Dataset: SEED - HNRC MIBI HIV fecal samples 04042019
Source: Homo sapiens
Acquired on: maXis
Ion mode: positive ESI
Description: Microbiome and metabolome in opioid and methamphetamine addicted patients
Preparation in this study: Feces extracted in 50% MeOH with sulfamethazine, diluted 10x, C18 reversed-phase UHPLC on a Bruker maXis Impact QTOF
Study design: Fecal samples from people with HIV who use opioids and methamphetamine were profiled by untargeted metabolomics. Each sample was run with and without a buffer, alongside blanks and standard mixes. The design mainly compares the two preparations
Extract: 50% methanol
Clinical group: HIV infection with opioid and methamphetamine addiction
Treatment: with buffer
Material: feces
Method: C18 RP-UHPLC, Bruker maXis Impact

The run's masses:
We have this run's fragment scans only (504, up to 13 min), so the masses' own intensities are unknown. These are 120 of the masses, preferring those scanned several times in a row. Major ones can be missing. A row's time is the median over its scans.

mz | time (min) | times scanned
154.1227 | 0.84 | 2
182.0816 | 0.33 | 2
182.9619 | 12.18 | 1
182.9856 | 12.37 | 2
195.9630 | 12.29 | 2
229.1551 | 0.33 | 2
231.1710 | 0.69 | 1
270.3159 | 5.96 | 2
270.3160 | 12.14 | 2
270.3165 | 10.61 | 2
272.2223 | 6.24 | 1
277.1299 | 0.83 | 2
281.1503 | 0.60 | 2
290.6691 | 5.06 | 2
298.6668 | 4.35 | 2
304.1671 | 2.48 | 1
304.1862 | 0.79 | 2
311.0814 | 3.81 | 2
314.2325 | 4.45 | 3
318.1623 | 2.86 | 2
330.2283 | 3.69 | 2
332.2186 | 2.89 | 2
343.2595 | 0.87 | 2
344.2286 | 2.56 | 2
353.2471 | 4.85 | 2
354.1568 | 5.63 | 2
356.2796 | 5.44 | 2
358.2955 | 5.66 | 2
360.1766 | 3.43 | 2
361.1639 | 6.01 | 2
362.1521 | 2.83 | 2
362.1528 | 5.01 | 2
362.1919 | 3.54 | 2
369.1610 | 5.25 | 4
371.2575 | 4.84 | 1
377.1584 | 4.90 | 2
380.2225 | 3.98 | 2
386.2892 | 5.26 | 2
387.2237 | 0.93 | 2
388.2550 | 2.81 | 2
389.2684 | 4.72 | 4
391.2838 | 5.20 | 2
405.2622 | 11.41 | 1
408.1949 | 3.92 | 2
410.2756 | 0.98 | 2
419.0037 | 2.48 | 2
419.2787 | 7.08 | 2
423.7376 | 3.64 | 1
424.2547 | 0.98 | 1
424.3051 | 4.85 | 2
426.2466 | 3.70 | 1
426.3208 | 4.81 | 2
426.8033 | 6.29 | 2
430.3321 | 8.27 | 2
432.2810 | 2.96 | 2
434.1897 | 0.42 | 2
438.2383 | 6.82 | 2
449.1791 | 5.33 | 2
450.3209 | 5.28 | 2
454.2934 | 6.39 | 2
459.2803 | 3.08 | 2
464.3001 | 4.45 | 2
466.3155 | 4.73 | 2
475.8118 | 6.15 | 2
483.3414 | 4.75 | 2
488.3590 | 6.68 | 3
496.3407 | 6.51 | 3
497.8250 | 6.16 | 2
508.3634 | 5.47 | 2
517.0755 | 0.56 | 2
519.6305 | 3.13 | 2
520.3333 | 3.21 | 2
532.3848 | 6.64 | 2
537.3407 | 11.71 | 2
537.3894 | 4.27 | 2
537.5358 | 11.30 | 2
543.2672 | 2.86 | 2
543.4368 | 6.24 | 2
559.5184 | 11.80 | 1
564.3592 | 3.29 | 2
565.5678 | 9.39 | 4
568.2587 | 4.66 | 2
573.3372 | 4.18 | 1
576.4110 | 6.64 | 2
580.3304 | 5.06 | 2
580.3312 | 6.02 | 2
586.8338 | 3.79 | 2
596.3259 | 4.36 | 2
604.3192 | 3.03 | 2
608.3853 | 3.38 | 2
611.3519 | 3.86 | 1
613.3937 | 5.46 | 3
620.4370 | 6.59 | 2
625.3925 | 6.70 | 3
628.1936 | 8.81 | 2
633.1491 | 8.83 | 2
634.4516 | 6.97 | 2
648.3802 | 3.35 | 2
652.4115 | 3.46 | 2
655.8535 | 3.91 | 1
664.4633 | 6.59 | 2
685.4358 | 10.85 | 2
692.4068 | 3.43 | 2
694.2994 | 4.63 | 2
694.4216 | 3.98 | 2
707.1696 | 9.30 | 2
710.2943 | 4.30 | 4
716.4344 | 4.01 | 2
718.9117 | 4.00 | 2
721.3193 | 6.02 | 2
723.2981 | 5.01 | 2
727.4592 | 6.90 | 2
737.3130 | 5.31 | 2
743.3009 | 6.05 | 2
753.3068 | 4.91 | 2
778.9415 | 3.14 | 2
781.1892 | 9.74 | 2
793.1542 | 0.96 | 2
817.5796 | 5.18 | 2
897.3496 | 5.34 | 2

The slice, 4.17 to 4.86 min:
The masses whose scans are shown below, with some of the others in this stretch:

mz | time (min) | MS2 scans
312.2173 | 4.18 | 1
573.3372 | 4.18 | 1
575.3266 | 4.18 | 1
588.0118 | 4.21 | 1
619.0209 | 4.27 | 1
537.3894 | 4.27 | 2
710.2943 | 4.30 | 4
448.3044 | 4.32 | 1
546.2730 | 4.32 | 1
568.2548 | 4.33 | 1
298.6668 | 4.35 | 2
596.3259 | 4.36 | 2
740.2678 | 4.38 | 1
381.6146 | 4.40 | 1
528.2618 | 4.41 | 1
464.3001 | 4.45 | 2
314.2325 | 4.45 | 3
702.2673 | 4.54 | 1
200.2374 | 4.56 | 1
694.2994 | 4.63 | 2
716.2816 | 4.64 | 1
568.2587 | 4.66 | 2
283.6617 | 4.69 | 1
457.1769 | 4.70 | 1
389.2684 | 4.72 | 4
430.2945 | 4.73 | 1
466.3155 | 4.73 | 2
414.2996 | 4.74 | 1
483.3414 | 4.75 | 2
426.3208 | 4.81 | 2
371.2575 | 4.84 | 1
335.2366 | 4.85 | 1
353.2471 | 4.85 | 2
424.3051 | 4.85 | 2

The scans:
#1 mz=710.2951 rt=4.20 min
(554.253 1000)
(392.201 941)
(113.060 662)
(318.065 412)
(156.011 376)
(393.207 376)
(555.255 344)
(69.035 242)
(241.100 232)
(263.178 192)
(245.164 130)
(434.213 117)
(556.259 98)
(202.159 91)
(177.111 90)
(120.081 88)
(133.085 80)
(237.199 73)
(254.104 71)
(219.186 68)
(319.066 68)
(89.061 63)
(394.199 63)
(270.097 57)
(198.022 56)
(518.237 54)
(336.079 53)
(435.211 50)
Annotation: Small ions: 120.081 C8H10N+, 89.061 C4H9O2+. No formula scored well. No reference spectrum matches.

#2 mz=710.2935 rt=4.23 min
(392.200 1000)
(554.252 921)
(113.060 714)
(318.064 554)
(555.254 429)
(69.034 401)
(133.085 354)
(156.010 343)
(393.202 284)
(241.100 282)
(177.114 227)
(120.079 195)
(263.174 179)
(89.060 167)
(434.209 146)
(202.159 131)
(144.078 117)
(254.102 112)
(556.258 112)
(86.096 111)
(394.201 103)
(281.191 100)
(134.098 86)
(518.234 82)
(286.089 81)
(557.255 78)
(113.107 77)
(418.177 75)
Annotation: Small ions: 134.098 C9H12N+, 113.107 C6H13N2+, 89.060 C4H9O2+, 86.096 C5H12N+. No formula scored well. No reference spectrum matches.

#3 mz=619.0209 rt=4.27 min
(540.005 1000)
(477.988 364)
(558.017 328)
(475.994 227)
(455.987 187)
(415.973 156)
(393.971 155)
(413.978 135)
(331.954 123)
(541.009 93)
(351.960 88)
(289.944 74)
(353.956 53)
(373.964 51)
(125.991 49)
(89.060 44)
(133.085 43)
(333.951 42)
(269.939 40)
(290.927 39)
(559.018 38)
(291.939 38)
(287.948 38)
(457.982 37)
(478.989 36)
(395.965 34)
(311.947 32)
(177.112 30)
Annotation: Reads as inorganic or metal-containing ion.

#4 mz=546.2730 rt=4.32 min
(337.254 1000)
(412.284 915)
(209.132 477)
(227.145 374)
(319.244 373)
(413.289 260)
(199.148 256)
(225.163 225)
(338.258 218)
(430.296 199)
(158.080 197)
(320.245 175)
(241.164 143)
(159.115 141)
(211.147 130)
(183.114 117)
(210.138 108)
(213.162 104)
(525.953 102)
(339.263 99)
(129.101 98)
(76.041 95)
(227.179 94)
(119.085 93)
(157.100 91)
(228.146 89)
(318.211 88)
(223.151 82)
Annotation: [M+H]+ of C26H43NO9S; a weak lead is CC(CCC(=O)NCC(=O)O)C1CCC2C3C(O)CC4CC(OS(=O)(=O)O)CCC4(C)C3CC(O)C12C or something close to it. Likely class: Steroids and steroid derivatives.
Structure candidates for C26H43NO9S [M+H]+, most likely first:
- CC(CCC(=O)NCC(=O)O)C1CCC2C3C(O)CC4CC(OS(=O)(=O)O)CCC4(C)C3CC(O)C12C (33%)
- CC(CCC(=O)NCC(=O)O)C1CCC2C3C(OS(=O)(=O)O)CC4CC(O)CCC4(C)C3CC(O)C12C (10%)
- other (57%)
Assigned peaks:
- 430.296 C23H44NO4S+
- 412.284 C23H40O6+•
- 318.211 C16H32NO3S+
- 241.164 C14H25OS+
- 227.179 C17H23+
- 225.163 C17H21+
- 223.151 C14H23S+
- 213.162 C16H21+
- 211.147 C16H19+
- 209.132 C16H17+
- 199.148 C15H19+
- 157.100 C12H13+
- 119.085 C9H11+

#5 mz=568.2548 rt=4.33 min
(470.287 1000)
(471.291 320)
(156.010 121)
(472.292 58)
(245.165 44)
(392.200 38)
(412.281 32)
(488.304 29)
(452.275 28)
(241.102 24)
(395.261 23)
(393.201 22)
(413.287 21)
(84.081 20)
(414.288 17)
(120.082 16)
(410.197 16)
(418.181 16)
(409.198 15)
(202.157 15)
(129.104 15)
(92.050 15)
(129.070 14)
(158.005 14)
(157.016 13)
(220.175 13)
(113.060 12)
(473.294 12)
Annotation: Comes out with scan 4, and the two masses fit one molecule, C26H43NO9S, as [M+H]+ there and [M+Na]+ here. [M+Na]+ of C26H43NO9S; a weak lead is CC(CCC(=O)NCC(=O)O)C1CCC2C3C(O)CC4CC(OS(=O)(=O)O)CCC4(C)C3CC(O)C12C or something close to it. Likely class: Steroids and steroid derivatives.
Structure candidates for C26H43NO9S [M+Na]+, most likely first:
- CC(CCC(=O)NCC(=O)O)C1CCC2C3C(O)CC4CC(OS(=O)(=O)O)CCC4(C)C3CC(O)C12C (25%)
- other (75%)
Assigned peaks:
- 470.287 C26H41NNaO5+ (H2O4S lost)
- 156.010 C4H7NNaO2S+

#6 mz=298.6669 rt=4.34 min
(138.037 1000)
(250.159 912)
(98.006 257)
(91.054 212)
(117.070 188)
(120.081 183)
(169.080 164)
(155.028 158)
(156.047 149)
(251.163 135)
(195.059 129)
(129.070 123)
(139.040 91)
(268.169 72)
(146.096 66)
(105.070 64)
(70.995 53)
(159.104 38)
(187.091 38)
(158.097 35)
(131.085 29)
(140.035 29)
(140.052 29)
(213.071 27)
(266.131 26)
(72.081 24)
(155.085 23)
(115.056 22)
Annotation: Small ions: 91.054 C7H7+. No formula scored well. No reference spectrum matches.

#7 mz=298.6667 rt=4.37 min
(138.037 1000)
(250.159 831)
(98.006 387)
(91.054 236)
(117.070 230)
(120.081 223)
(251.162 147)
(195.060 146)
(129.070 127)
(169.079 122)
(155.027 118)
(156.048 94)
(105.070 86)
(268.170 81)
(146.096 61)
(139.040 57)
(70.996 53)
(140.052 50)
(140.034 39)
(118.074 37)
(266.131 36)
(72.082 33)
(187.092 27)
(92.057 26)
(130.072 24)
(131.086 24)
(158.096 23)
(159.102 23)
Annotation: Small ions: 91.054 C7H7+. No formula scored well. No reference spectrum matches.

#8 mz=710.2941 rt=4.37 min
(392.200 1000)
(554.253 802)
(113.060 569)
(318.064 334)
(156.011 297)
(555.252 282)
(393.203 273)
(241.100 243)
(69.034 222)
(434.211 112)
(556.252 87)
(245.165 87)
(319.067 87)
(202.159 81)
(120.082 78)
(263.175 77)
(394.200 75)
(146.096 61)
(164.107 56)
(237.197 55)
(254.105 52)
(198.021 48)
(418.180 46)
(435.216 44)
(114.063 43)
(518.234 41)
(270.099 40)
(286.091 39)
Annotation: Small ions: 146.096 C10H12N+, 120.082 C8H10N+, 69.034 C4H5O+. No formula scored well. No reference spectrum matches.

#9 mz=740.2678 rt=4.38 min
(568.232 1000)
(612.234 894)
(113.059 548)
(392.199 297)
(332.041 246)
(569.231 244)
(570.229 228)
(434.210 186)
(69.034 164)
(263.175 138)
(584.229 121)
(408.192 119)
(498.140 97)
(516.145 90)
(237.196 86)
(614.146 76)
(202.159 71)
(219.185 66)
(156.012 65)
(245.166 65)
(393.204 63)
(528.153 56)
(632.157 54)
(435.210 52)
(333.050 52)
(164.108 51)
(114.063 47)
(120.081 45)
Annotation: Small ions: 164.108 C10H14NO+, 69.034 C4H5O+. No formula scored well. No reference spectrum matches.

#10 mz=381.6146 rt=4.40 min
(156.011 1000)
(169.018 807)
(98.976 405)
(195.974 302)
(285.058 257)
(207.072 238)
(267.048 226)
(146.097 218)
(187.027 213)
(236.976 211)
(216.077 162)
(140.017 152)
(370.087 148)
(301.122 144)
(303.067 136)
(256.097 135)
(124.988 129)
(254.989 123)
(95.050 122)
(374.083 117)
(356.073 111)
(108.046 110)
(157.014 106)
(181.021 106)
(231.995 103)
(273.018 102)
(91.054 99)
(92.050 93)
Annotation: Small ions: 146.097 C10H12N+, 95.050 C6H7O+, 92.050 C6H6N+, 91.054 C7H7+. No formula scored well. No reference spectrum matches.

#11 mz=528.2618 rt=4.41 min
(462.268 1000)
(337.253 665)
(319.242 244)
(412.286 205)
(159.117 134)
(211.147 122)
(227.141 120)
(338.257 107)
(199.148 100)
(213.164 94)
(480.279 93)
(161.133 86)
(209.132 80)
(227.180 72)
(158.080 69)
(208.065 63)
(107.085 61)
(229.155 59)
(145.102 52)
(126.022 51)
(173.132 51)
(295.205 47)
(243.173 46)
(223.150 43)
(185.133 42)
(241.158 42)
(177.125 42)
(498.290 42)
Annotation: Best ion formula, uncertain: C26H42NO8S+. Likely class: Steroids and steroid derivatives.
Assigned peaks:
- 412.286 C23H42NO3S+
- 337.253 C24H33O+
- 319.242 C24H31+
- 295.205 C21H27O+
- 243.173 C17H23O+
- 241.158 C17H21O+
- 227.180 C17H23+
- 227.141 C16H19O+
- 223.150 C14H23S+
- 213.164 C16H21+
- 211.147 C16H19+
- 209.132 C16H17+
- 208.065 C7H14NO4S+
- 199.148 C15H19+
- 185.133 C14H17+
- 173.132 C13H17+
- 161.133 C12H17+
- 159.117 C12H15+
- 145.102 C11H13+
- 126.022 C2H8NO3S+
- 107.085 C8H11+

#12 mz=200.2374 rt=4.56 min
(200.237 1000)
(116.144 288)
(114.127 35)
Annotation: Composition C13H30N+; not identified further. Likely class: Organonitrogen compounds.
Assigned peaks:
- 200.237 precursor
- 116.144 C7H18N+ (C6H12 lost)
- 114.127 C7H16N+ (C6H14 lost)

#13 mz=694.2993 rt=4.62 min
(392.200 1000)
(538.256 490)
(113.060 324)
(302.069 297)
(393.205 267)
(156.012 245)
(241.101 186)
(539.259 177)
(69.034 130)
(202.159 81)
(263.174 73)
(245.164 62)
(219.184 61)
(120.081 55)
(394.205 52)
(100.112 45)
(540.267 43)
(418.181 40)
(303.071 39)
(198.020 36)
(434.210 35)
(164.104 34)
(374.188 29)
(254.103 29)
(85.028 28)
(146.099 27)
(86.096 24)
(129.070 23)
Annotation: Small ions: 120.081 C8H10N+, 69.034 C4H5O+. No formula scored well. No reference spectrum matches.

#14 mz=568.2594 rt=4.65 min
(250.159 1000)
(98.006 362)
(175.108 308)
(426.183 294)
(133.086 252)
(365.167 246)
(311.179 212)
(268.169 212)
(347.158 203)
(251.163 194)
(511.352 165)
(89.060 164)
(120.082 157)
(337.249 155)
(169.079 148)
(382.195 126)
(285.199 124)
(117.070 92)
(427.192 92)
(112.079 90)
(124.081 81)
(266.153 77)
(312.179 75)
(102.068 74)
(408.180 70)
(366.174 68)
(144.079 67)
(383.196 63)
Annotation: Likely formula C29H37N5O5S ([M+H]+, ion C29H38N5O5S+). Likely class: Carboxylic acids and derivatives.
Structure candidates for C29H37N5O5S [M+H]+, most likely first:
- CC(C)C(NC(N)=O)C(=O)NC(Cc1ccccc1)CC(O)C(Cc1ccccc1)NC(=O)OCc1cncs1 (in silico) (23%)
- other (77%)
Assigned peaks:
- 382.195 C22H28N3OS+
- 365.167 C22H25N2OS+
- 337.249 C19H33N2O3+
- 285.199 C15H29N2OS+
- 175.108 C7H15N2O3+
- 169.079 C8H13N2S+
- 120.082 C8H10N+
- 117.070 C9H9+
- 98.006 C4H4NS+

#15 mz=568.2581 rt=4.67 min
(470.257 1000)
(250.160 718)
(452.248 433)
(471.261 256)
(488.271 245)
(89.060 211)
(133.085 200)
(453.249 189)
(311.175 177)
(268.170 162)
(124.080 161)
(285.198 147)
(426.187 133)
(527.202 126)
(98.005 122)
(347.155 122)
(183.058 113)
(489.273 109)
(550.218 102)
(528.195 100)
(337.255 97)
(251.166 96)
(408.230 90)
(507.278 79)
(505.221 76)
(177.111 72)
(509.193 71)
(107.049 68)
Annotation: Likely formula C29H37N5O5S ([M+H]+, ion C29H38N5O5S+). Likely class: Carboxylic acids and derivatives. This scan alone may not settle the call.
Structure candidates for C29H37N5O5S [M+H]+, most likely first:
- CC(C)C(NC(N)=O)C(=O)NC(Cc1ccccc1)CC(O)C(Cc1ccccc1)NC(=O)OCc1cncs1 (in silico) (19%)
- other (81%)
Assigned peaks:
- 107.049 C7H7O+
- 98.005 C4H4NS+

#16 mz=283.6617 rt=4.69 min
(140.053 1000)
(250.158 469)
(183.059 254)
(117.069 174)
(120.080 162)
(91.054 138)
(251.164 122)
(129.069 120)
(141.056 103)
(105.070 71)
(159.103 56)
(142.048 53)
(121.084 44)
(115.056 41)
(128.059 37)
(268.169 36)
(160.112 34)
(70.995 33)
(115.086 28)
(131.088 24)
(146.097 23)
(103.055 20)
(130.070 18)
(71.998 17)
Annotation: No formula scored well. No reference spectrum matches.

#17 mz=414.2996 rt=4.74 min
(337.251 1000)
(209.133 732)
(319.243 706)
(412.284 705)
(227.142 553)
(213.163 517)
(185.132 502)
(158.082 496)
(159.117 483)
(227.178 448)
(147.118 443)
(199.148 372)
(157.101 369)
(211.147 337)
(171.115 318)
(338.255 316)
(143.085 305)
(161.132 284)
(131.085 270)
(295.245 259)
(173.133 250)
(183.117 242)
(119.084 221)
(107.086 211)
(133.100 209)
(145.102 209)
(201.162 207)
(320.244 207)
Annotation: Likely formula C26H43NO5 ([M+H-2H2O]+, ion C26H40NO3+). Likely class: Steroids and steroid derivatives.
Assigned peaks:
- 337.251 C24H33O+ (C2H7NO2 lost)
- 319.243 C24H31+
- 227.178 C17H23+
- 227.142 C16H19O+
- 213.163 C16H21+
- 211.147 C16H19+
- 209.133 C16H17+
- 199.148 C15H19+
- 185.132 C14H17+
- 183.117 C14H15+
- 173.133 C13H17+
- 161.132 C12H17+
- 159.117 C12H15+
- 158.082 C7H12NO3+
- 157.101 C12H13+
- 147.118 C11H15+
- 145.102 C11H13+
- 143.085 C11H11+
- 131.085 C10H11+
- 119.084 C9H11+
- 107.086 C8H11+

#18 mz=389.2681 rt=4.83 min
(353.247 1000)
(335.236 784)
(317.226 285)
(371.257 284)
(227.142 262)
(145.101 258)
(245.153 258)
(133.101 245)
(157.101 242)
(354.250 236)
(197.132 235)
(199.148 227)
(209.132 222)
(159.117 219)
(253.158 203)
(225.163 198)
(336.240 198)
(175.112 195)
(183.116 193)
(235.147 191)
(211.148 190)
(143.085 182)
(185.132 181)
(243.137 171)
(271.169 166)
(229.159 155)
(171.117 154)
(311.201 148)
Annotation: Likely 7-Ketodeoxycholic acid, CC(CCC(=O)O)C1CCC2C3C(=O)CC4CC(O)CCC4(C)C3CC(O)C12C (C24H38O5, [M+H-H2O]+). Likely class: Steroids and steroid derivatives.
Structure candidates, most likely first:
- 7-Ketodeoxycholic acid, CC(CCC(=O)O)C1CCC2C3C(=O)CC4CC(O)CCC4(C)C3CC(O)C12C as [M+H-H2O]+ (74%)
- 9(11),(5beta)-Cholenic acid-3alpha-ol-12-one, CC(CCC(=O)O)C1CCC2C3CCC4CC(O)CCC4(C)C3=CC(=O)C12C as [M+H]+ (4%)
- other (22%)
Assigned peaks:
- 371.257 C24H35O3+ (H2O lost)
- 353.247 C24H33O2+ (2 H2O lost)
- 335.236 C24H31O+ (3 H2O lost)
- 317.226 C24H29+
- 311.201 C21H27O2+
- 271.169 C18H23O2+
- 245.153 C16H21O2+
- 243.137 C16H19O2+
- 229.159 C16H21O+
- 227.142 C16H19O+
- 225.163 C17H21+
- 211.148 C16H19+
- 209.132 C16H17+
- 199.148 C15H19+
- 197.132 C15H17+
- 185.132 C14H17+
- 183.116 C14H15+
- 175.112 C12H15O+
- 171.117 C13H15+
- 159.117 C12H15+
- 157.101 C12H13+
- 145.101 C11H13+
- 143.085 C11H11+
- 133.101 C10H13+

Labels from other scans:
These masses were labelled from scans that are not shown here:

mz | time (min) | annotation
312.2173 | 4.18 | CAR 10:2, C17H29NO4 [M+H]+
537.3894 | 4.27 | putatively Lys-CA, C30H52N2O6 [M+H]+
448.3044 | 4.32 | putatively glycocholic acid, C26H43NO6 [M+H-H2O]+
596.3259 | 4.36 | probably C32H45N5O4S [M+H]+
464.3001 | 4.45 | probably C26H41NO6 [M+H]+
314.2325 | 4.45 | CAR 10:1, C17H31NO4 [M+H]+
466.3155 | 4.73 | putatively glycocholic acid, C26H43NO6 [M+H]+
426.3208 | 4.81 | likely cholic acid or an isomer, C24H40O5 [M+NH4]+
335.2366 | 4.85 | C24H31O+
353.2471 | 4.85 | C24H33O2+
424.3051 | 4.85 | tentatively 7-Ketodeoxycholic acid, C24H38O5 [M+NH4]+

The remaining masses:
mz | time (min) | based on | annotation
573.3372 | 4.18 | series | likely an ethoxylated polymer, in a series with steps of C2H4O
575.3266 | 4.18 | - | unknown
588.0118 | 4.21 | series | likely an ethoxylated polymer, in a series with steps of C2H4O
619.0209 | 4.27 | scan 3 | probably an inorganic or metal-containing ion
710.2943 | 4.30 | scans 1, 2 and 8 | unknown
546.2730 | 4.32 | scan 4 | tentatively CC(CCC(=O)NCC(=O)O)C1CCC2C3C(O)CC4CC(OS(=O)(=O)O)CCC4(C)C3CC(O)C12C or an isomer, C26H43NO9S [M+H]+
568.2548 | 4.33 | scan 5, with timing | probably [M+Na]+ of the molecule that gives 546.2730 (C26H43NO9S)
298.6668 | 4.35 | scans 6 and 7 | unknown
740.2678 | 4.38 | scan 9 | unknown
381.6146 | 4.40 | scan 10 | unknown
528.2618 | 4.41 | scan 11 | tentatively C26H42NO8S+
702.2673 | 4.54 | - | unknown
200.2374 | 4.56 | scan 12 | C13H30N+
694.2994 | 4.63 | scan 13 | unknown
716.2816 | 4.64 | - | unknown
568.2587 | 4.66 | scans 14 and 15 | probably C29H37N5O5S [M+H]+
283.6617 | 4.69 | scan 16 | unknown
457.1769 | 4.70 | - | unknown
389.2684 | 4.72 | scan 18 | likely 7-Ketodeoxycholic acid, C24H38O5 [M+H-H2O]+
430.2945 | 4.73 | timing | probably [M+H-2H2O]+ of the molecule that gives 466.3155 (putatively glycocholic acid)
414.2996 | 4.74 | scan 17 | probably C26H43NO5 [M+H-2H2O]+
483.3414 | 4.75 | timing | probably [M+NH4]+ of the molecule that gives 466.3155 (putatively glycocholic acid)
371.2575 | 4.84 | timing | probably [M+H-2H2O]+ of the molecule that gives 424.3051 (tentatively 7-Ketodeoxycholic acid)

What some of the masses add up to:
- At 4.32 min, 2 masses probably come from one molecule, tentatively CC(CCC(=O)NCC(=O)O)C1CCC2C3C(O)CC4CC(OS(=O)(=O)O)CCC4(C)C3CC(O)C12C or an isomer (C26H43NO9S): 546.2730 [M+H]+ and 568.2548 [M+Na]+.
- At 4.73 min, 3 masses probably come from one molecule, putatively glycocholic acid (C26H43NO6): 466.3155 [M+H]+, 483.3414 [M+NH4]+ and 430.2945 [M+H-2H2O]+.
- At 4.85 min, 2 masses probably come from one molecule, tentatively 7-Ketodeoxycholic acid (C24H38O5): 424.3051 [M+NH4]+ and 371.2575 [M+H-2H2O]+.